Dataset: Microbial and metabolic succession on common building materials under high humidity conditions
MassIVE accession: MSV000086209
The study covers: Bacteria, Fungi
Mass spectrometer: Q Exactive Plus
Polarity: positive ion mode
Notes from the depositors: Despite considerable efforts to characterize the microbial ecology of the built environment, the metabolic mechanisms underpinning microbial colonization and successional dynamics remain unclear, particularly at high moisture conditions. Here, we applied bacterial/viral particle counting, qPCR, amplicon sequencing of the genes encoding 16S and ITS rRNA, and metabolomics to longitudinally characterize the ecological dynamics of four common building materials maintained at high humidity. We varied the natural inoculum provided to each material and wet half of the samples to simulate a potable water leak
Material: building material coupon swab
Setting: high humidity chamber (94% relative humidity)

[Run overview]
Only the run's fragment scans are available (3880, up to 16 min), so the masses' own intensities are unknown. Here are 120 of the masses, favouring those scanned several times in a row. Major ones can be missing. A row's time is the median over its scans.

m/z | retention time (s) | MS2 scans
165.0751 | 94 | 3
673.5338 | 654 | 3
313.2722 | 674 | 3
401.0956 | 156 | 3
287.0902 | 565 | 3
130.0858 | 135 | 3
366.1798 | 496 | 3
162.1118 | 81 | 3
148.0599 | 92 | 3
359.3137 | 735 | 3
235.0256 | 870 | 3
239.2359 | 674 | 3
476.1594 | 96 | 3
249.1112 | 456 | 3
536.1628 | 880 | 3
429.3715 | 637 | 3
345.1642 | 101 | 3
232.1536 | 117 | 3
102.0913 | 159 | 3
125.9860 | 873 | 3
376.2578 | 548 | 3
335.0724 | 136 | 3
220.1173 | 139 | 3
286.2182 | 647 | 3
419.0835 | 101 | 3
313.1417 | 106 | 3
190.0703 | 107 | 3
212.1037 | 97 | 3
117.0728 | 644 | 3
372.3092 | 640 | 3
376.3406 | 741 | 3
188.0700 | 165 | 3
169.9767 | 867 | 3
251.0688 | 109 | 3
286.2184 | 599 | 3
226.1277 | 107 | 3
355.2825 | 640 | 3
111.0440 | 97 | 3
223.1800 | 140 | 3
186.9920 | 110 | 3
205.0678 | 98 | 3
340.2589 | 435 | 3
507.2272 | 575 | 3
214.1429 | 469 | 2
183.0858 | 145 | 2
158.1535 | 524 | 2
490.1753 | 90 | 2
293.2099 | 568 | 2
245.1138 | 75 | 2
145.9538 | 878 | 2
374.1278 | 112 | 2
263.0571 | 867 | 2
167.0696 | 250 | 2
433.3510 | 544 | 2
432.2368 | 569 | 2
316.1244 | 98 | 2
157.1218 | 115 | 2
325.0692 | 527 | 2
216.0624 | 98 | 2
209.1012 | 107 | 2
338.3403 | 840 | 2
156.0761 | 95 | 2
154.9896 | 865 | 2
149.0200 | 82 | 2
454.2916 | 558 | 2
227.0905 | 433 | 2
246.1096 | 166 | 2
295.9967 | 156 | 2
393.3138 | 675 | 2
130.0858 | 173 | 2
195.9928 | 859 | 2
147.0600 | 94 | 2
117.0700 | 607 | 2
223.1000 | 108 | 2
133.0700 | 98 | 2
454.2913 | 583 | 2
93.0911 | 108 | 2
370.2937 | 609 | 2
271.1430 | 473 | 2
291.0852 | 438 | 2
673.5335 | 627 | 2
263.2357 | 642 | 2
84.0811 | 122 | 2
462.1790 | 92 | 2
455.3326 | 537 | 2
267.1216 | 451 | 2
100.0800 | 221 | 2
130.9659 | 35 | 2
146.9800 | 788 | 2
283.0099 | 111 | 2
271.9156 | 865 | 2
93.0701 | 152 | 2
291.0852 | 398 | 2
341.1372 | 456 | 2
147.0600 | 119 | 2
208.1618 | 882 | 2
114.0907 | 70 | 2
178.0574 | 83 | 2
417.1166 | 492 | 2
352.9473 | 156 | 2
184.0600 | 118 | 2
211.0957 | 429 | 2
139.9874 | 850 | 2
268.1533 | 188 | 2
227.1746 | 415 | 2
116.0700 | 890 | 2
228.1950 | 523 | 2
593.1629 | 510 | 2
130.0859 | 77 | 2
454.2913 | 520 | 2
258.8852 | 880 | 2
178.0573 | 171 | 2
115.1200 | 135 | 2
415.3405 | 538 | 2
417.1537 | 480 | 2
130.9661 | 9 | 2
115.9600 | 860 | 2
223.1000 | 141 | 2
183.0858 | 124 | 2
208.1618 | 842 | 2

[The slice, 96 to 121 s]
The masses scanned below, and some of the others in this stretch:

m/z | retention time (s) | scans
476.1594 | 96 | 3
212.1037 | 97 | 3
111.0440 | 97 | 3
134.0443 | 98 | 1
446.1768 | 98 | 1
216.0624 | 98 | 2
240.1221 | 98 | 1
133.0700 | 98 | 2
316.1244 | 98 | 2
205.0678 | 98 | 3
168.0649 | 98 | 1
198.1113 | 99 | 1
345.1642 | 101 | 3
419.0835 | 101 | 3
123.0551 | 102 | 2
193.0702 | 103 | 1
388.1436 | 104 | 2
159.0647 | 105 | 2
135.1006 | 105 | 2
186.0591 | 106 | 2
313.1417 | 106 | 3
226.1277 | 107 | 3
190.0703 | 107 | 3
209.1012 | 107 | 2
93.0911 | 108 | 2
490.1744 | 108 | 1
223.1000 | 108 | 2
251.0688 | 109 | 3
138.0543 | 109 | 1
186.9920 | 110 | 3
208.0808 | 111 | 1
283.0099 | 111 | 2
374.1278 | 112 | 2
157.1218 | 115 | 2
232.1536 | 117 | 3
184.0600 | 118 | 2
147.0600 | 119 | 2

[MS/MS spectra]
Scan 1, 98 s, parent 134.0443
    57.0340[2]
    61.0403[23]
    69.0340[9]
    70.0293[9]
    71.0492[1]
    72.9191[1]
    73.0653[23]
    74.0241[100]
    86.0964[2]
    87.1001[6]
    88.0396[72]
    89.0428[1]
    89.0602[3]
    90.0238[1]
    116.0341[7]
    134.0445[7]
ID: Ion formula C4H8NO4+; adduct and structure open. Estimated probability 1.00. Class: Carboxylic acids and derivatives.
Assigned peaks:
- 134.0445 C4H8NO4+ (precursor)
- 116.0341 C4H6NO3+
- 88.0396 C3H6NO2+
- 74.0241 C2H4NO2+
- 70.0293 C3H4NO+

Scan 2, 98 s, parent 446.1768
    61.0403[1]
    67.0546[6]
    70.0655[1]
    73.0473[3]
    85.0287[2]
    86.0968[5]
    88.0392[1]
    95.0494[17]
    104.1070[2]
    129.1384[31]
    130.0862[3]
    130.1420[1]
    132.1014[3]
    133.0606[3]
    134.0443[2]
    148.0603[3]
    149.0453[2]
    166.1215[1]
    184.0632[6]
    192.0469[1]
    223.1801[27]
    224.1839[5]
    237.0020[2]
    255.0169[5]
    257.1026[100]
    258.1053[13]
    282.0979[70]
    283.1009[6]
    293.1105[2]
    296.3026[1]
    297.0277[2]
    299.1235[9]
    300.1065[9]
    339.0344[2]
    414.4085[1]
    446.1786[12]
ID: Tentatively Tetrahydrofolic acid, Nc1nc2c(c(=O)[nH]1)NC(CNc1ccc(C(=O)NC(CCC(=O)O)C(=O)O)cc1)CN2 (C19H23N7O6, [M+H]+). Estimated probability 0.69. Class: Carboxylic acids and derivatives.
Chance of each structure for C19H23N7O6 [M+H]+:
- Tetrahydrofolic acid, Nc1nc2c(c(=O)[nH]1)NC(CNc1ccc(C(=O)NC(CCC(=O)O)C(=O)O)cc1)CN2: 0.69
- something else: 0.31
Assigned peaks:
- 446.1786 C19H24N7O6+ (precursor)
- 129.1384 C7H17N2+
- 95.0494 C6H7O+
- 86.0968 C5H12N+
- 67.0546 C5H7+

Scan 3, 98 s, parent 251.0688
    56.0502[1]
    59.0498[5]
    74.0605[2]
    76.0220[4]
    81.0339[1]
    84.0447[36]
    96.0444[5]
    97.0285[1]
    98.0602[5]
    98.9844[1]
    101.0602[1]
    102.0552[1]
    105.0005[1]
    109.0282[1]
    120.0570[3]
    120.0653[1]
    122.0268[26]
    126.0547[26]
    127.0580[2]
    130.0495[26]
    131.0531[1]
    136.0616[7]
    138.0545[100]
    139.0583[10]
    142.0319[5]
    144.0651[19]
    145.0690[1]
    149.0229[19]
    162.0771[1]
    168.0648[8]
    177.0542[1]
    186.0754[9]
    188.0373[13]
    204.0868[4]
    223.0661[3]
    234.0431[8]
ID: Likely gamma-Glutamylcysteine, NC(CCC(=O)NC(CS)C(=O)O)C(=O)O or a close isomer (C8H14N2O5S, [M+H]+). Estimated probability 0.78. Class: Carboxylic acids and derivatives.
Chance of each structure for C8H14N2O5S [M+H]+:
- gamma-Glutamylcysteine, NC(CCC(=O)NC(CS)C(=O)O)C(=O)O: 0.26
- something else: 0.74
Assigned peaks:
- 234.0431 C8H12NO5S+
- 204.0868 C8H14NO5+
- 188.0373 C7H10NO3S+
- 186.0754 C8H12NO4+
- 168.0648 C8H10NO3+
- 149.0229 C8H5O3+
- 144.0651 C6H10NO3+
- 142.0319 C6H8NOS+
- 138.0545 C7H8NO2+
- 130.0495 C5H8NO3+
- 126.0547 C6H8NO2+
- 122.0268 C3H8NO2S+
- 98.0602 C5H8NO+
- 96.0444 C5H6NO+
- 84.0447 C4H6NO+
- 59.0498 C3H7O+

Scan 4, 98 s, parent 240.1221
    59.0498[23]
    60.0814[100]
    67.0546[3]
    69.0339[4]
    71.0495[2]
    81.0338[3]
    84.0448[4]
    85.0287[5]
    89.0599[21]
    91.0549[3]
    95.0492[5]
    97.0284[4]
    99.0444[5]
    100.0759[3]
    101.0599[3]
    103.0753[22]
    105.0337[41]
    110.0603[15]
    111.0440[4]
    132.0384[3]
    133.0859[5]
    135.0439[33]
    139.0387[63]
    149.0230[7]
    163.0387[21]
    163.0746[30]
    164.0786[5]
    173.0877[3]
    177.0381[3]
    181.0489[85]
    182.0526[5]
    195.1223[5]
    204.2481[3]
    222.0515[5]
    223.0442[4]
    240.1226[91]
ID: Ion formula C12H18NO4+; adduct and structure open. Estimated probability 1.00. Class: Carboxylic acids and derivatives.
Chance of each structure for C12H17NO4 [M]+:
- 3-(3,4-dihydroxyphenyl)-2-(trimethylazaniumyl)propanoate, C[N+](C)(C)C(Cc1ccc(O)c(O)c1)C(=O)[O-]: 0.40
- something else: 0.60
Assigned peaks:
- 240.1226 C12H18NO4+ (precursor)
- 181.0489 C9H9O4+
- 163.0746 C10H11O2+
- 163.0387 C9H7O3+
- 139.0387 C7H7O3+
- 135.0439 C8H7O2+
- 133.0859 C6H13O3+
- 111.0440 C6H7O2+
- 110.0603 C6H8NO+
- 105.0337 C7H5O+
- 103.0753 C5H11O2+
- 99.0444 C5H7O2+
- 95.0492 C6H7O+
- 89.0599 C4H9O2+
- 85.0287 C4H5O2+
- 84.0448 C4H6NO+
- 69.0339 C4H5O+
- 60.0814 C3H10N+
- 59.0498 C3H7O+

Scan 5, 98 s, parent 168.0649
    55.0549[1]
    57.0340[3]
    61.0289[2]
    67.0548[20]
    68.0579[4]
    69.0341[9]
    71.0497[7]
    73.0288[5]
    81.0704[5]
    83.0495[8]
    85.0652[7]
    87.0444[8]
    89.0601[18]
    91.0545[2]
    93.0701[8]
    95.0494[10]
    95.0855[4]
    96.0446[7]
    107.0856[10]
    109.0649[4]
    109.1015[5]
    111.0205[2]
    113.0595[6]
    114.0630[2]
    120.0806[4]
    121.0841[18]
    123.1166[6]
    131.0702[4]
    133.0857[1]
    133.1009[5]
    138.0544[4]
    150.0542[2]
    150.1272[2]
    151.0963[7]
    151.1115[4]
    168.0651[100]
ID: Likely formula C8H9NO3 ([M+H]+, ion C8H10NO3+). Estimated probability 0.73.
Chance of each structure for C8H9NO3 [M+H]+:
- Pyridoxal, Cc1ncc(CO)c(C=O)c1O: 0.08
- 3-hydroxy-2-(1,3-oxazol-4-ylmethylidene)butanal, CC(O)C(C=O)=Cc1cocn1: 0.04
- something else: 0.88
Assigned peaks:
- 168.0651 C8H10NO3+ (precursor)
- 150.0542 C8H8NO2+
- 138.0544 C7H8NO2+
- 113.0595 C6H9O2+
- 109.0649 C7H9O+
- 96.0446 C5H6NO+
- 95.0494 C6H7O+
- 93.0701 C7H9+
- 91.0545 C7H7+
- 87.0444 C4H7O2+
- 85.0652 C5H9O+
- 83.0495 C5H7O+
- 81.0704 C6H9+
- 73.0288 C3H5O2+
- 71.0497 C4H7O+
- 69.0341 C4H5O+
- 67.0548 C5H7+
- 61.0289 C2H5O2+
- 57.0340 C3H5O+
- 55.0549 C4H7+

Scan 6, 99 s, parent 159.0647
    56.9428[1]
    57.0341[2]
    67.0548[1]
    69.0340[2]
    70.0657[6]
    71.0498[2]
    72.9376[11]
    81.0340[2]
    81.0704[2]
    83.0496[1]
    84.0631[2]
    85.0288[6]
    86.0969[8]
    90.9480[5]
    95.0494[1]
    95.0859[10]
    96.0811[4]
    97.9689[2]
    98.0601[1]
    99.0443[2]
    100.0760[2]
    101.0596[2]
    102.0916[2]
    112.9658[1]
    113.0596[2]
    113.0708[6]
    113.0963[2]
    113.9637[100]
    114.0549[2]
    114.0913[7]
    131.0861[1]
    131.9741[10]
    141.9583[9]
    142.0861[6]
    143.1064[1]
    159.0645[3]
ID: Reads as inorganic or metal-containing ion. Estimated probability 0.80.

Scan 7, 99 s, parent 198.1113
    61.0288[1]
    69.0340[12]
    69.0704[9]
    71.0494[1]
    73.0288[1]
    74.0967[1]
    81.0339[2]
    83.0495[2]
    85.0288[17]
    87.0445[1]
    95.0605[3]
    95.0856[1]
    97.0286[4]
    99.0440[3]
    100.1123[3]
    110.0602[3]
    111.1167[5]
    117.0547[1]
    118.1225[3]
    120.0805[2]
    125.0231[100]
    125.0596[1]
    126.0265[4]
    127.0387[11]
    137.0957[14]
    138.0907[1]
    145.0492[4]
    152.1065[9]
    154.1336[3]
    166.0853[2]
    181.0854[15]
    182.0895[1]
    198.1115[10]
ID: Tentative composition C10H16NO3+. Estimated probability 0.86.
Assigned peaks:
- 198.1115 C10H16NO3+ (precursor)
- 181.0854 C10H13O3+
- 152.1065 C9H14NO+
- 137.0957 C9H13O+
- 127.0387 C6H7O3+
- 125.0231 C6H5O3+
- 111.1167 C8H15+
- 97.0286 C5H5O2+
- 85.0288 C4H5O2+
- 69.0704 C5H9+
- 69.0340 C4H5O+

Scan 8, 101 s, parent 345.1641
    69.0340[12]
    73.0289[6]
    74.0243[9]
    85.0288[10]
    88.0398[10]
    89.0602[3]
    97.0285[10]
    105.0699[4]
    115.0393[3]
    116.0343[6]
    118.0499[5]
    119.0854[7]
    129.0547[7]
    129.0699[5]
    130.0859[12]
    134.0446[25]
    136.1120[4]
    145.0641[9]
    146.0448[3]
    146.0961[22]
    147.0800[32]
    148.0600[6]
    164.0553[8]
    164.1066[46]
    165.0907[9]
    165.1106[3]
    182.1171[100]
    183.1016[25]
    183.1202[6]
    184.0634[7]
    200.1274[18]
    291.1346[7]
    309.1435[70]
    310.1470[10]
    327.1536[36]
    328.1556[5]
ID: Ion formula C15H25N2O7+; adduct and structure open. Estimated probability 0.99.
Assigned peaks:
- 327.1536 C15H23N2O6+
- 309.1435 C15H21N2O5+
- 291.1346 C15H19N2O4+
- 200.1274 C10H18NO3+
- 183.1016 C10H15O3+
- 182.1171 C10H16NO2+
- 165.0907 C10H13O2+
- 164.1066 C10H14NO+
- 164.0553 C5H10NO5+
- 148.0600 C5H10NO4+
- 147.0800 C10H11O+
- 146.0961 C10H12N+
- 145.0641 C10H9O+
- 136.1120 C9H14N+
- 134.0446 C4H8NO4+
- 130.0859 C6H12NO2+
- 129.0699 C10H9+
- 129.0547 C6H9O3+
- 119.0854 C9H11+
- 118.0499 C4H8NO3+
- 116.0343 C4H6NO3+
- 105.0699 C8H9+
- 97.0285 C5H5O2+
- 88.0398 C3H6NO2+
- 85.0288 C4H5O2+
- 74.0243 C2H4NO2+
- 73.0289 C3H5O2+
- 69.0340 C4H5O+

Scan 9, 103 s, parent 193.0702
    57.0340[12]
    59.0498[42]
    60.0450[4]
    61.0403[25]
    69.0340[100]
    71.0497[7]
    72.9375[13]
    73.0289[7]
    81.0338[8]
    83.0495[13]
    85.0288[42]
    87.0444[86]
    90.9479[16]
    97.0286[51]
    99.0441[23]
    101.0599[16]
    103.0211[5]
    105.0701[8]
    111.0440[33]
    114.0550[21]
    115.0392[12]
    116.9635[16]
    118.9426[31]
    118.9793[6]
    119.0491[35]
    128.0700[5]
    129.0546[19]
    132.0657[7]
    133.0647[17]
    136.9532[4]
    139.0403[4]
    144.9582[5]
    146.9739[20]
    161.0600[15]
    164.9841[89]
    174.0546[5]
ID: Likely formula C7H12O6 ([M+H]+, ion C7H13O6+). Estimated probability 0.94.
Assigned peaks:
- 129.0546 C6H9O3+
- 115.0392 C5H7O3+
- 111.0440 C6H7O2+
- 101.0599 C5H9O2+
- 99.0441 C5H7O2+
- 97.0286 C5H5O2+
- 87.0444 C4H7O2+
- 85.0288 C4H5O2+
- 83.0495 C5H7O+
- 81.0338 C5H5O+
- 73.0289 C3H5O2+
- 71.0497 C4H7O+
- 69.0340 C4H5O+
- 59.0498 C3H7O+
- 57.0340 C3H5O+

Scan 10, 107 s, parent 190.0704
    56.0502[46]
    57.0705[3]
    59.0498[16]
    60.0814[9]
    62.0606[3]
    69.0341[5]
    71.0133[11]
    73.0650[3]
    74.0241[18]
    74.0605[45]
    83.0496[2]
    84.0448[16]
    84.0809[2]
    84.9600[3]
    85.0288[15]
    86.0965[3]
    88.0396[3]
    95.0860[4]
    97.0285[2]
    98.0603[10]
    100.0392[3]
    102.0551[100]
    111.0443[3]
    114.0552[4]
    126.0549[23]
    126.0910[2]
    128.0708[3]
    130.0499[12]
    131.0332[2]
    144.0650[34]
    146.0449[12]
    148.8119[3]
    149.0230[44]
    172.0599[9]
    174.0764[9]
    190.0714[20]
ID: Likely formula C7H11NO5 ([M+H]+, ion C7H12NO5+). Estimated probability 0.85. Class: Carboxylic acids and derivatives.
Assigned peaks:
- 190.0714 C7H12NO5+ (precursor)
- 172.0599 C7H10NO4+
- 146.0449 C5H8NO4+
- 144.0650 C6H10NO3+
- 130.0499 C5H8NO3+
- 126.0549 C6H8NO2+
- 114.0552 C5H8NO2+
- 102.0551 C4H8NO2+
- 98.0603 C5H8NO+
- 85.0288 C4H5O2+
- 84.0448 C4H6NO+
- 74.0605 C3H8NO+
- 74.0241 C2H4NO2+
- 71.0133 C3H3O2+
- 69.0341 C4H5O+
- 60.0814 C3H10N+
- 59.0498 C3H7O+
- 56.0502 C3H6N+

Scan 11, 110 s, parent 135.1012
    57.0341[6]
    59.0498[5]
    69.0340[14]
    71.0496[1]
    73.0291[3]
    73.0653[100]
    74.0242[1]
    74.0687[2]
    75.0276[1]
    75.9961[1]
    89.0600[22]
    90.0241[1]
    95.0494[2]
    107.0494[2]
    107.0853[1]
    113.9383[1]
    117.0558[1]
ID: Ion formula C6H15O3+; adduct and structure open. Estimated probability 1.00. Class: Organooxygen compounds. Possibly formed in the source.
Assigned peaks:
- 89.0600 C4H9O2+
- 73.0653 C4H9O+
- 69.0340 C4H5O+
- 59.0498 C3H7O+
- 57.0341 C3H5O+

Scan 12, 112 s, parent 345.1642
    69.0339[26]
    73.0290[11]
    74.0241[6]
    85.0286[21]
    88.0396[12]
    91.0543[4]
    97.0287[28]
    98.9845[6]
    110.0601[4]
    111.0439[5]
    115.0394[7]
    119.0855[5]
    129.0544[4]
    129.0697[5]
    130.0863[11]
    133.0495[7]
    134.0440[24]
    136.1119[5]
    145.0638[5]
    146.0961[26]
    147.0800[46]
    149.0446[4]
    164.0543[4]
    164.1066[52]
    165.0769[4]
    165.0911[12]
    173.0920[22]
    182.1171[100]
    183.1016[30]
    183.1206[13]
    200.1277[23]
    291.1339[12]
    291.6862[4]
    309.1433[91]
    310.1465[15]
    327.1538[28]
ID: Likely formula C15H24N2O7 ([M+H]+, ion C15H25N2O7+). Estimated probability 0.84. Class: Carboxylic acids and derivatives.
Assigned peaks:
- 327.1538 C15H23N2O6+
- 309.1433 C15H21N2O5+
- 291.1339 C15H19N2O4+
- 200.1277 C10H18NO3+
- 183.1016 C10H15O3+
- 182.1171 C10H16NO2+
- 173.0920 C7H13N2O3+
- 165.0911 C10H13O2+
- 164.1066 C10H14NO+
- 164.0543 C5H10NO5+
- 149.0446 C5H9O5+
- 147.0800 C10H11O+
- 146.0961 C10H12N+
- 145.0638 C10H9O+
- 136.1119 C9H14N+
- 134.0440 C4H8NO4+
- 133.0495 C5H9O4+
- 130.0863 C6H12NO2+
- 129.0697 C10H9+
- 129.0544 C6H9O3+
- 119.0855 C9H11+
- 115.0394 C5H7O3+
- 111.0439 C6H7O2+
- 110.0601 C6H8NO+
- 97.0287 C5H5O2+
- 91.0543 C7H7+
- 88.0396 C3H6NO2+
- 85.0286 C4H5O2+
- 74.0241 C2H4NO2+
- 73.0290 C3H5O2+
- 69.0339 C4H5O+

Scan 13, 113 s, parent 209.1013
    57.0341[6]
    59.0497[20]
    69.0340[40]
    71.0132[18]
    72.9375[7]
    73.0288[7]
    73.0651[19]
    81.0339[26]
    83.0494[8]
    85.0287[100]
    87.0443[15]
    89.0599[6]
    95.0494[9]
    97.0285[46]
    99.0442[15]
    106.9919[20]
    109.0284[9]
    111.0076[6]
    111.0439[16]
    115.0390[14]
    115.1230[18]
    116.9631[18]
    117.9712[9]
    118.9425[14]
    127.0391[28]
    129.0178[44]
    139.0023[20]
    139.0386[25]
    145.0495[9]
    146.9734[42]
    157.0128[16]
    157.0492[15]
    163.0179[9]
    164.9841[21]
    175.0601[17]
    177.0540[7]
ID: Likely formula C8H16O6 ([M+H]+, ion C8H17O6+). Estimated probability 0.97. Class: Organooxygen compounds.
Assigned peaks:
- 175.0601 C7H11O5+
- 157.0492 C7H9O4+
- 145.0495 C6H9O4+
- 139.0386 C7H7O3+
- 129.0178 C5H5O4+
- 127.0391 C6H7O3+
- 115.0390 C5H7O3+
- 111.0439 C6H7O2+
- 111.0076 C5H3O3+
- 109.0284 C6H5O2+
- 99.0442 C5H7O2+
- 97.0285 C5H5O2+
- 95.0494 C6H7O+
- 89.0599 C4H9O2+
- 87.0443 C4H7O2+
- 85.0287 C4H5O2+
- 83.0494 C5H7O+
- 81.0339 C5H5O+
- 73.0651 C4H9O+
- 73.0288 C3H5O2+
- 71.0132 C3H3O2+
- 69.0340 C4H5O+
- 59.0497 C3H7O+
- 57.0341 C3H5O+

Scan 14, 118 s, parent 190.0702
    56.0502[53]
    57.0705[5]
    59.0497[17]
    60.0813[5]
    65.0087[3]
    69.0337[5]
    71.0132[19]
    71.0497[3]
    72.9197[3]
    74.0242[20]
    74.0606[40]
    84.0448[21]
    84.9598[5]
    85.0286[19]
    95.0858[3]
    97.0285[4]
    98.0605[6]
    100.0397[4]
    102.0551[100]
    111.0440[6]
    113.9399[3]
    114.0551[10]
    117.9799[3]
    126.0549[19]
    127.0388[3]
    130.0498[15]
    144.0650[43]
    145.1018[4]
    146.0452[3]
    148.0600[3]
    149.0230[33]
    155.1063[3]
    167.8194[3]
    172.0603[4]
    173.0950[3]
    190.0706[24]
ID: Likely formula C7H11NO5 ([M+H]+, ion C7H12NO5+). Estimated probability 0.85. Class: Carboxylic acids and derivatives.
Assigned peaks:
- 190.0706 C7H12NO5+ (precursor)
- 172.0603 C7H10NO4+
- 144.0650 C6H10NO3+
- 130.0498 C5H8NO3+
- 126.0549 C6H8NO2+
- 114.0551 C5H8NO2+
- 111.0440 C6H7O2+
- 102.0551 C4H8NO2+
- 100.0397 C4H6NO2+
- 98.0605 C5H8NO+
- 85.0286 C4H5O2+
- 84.0448 C4H6NO+
- 74.0606 C3H8NO+
- 74.0242 C2H4NO2+
- 71.0132 C3H3O2+
- 69.0337 C4H5O+
- 60.0813 C3H10N+
- 59.0497 C3H7O+
- 57.0705 C4H9+
- 56.0502 C3H6N+

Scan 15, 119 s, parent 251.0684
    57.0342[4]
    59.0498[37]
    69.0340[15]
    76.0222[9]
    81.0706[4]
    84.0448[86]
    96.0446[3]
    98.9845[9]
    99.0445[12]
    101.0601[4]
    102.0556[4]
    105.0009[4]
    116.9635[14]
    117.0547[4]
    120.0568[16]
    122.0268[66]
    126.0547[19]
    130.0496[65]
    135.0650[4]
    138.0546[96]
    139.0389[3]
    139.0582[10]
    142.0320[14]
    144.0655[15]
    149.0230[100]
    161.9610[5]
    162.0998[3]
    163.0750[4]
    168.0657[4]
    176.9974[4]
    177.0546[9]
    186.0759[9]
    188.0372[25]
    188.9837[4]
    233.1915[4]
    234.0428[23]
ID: Likely gamma-Glutamylcysteine, NC(CCC(=O)NC(CS)C(=O)O)C(=O)O or a close isomer (C8H14N2O5S, [M+H]+). Estimated probability 0.77.
Chance of each structure for C8H14N2O5S [M+H]+:
- gamma-Glutamylcysteine, NC(CCC(=O)NC(CS)C(=O)O)C(=O)O: 0.26
- something else: 0.74
Assigned peaks:
- 234.0428 C8H12NO5S+
- 188.0372 C7H10NO3S+
- 186.0759 C8H12NO4+
- 168.0657 C8H10NO3+
- 149.0230 C8H5O3+
- 144.0655 C6H10NO3+
- 142.0320 C6H8NOS+
- 138.0546 C7H8NO2+
- 135.0650 C5H11O4+
- 130.0496 C5H8NO3+
- 126.0547 C6H8NO2+
- 122.0268 C3H8NO2S+
- 120.0568 C8H8O+•
- 117.0547 C5H9O3+
- 116.9635 C3HO3S+
- 105.0009 C3H5O2S+
- 101.0601 C5H9O2+
- 99.0445 C5H7O2+
- 84.0448 C4H6NO+
- 81.0706 C6H9+
- 76.0222 C2H6NS+
- 69.0340 C4H5O+
- 59.0498 C3H7O+
- 57.0342 C3H5O+

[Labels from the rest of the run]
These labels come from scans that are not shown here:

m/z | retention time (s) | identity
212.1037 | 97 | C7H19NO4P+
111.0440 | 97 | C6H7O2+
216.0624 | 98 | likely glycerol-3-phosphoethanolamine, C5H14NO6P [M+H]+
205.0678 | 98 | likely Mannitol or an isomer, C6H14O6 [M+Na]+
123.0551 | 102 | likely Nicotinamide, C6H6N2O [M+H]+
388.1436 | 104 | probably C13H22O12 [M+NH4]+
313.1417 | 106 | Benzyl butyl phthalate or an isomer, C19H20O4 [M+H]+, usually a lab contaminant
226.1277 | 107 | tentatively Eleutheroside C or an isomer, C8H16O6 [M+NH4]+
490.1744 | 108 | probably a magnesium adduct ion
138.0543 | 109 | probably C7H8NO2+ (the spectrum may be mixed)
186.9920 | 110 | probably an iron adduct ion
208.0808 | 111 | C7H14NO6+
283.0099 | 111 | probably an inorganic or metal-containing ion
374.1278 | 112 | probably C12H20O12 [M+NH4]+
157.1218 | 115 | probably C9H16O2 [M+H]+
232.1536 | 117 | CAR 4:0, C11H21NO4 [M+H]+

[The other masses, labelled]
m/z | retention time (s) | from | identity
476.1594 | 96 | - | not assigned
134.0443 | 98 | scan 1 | C4H8NO4+
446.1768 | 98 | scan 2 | tentatively Tetrahydrofolic acid, C19H23N7O6 [M+H]+
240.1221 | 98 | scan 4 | C12H18NO4+
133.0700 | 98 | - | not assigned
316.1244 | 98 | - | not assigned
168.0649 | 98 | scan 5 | probably C8H9NO3 [M+H]+
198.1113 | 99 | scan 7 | tentatively C10H16NO3+
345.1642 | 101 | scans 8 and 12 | probably C15H24N2O7 [M+H]+
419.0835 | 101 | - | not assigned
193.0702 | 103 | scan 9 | probably C7H12O6 [M+H]+
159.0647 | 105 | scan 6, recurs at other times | probably an inorganic or metal-containing ion (perhaps background, or a peak's tail)
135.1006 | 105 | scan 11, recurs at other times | C6H15O3+ (perhaps background, or a peak's tail)
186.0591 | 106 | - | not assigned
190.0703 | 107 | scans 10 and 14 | probably C7H11NO5 [M+H]+
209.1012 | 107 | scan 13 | probably C8H16O6 [M+H]+
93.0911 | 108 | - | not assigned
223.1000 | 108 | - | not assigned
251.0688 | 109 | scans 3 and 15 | likely gamma-Glutamylcysteine or an isomer, C8H14N2O5S [M+H]+
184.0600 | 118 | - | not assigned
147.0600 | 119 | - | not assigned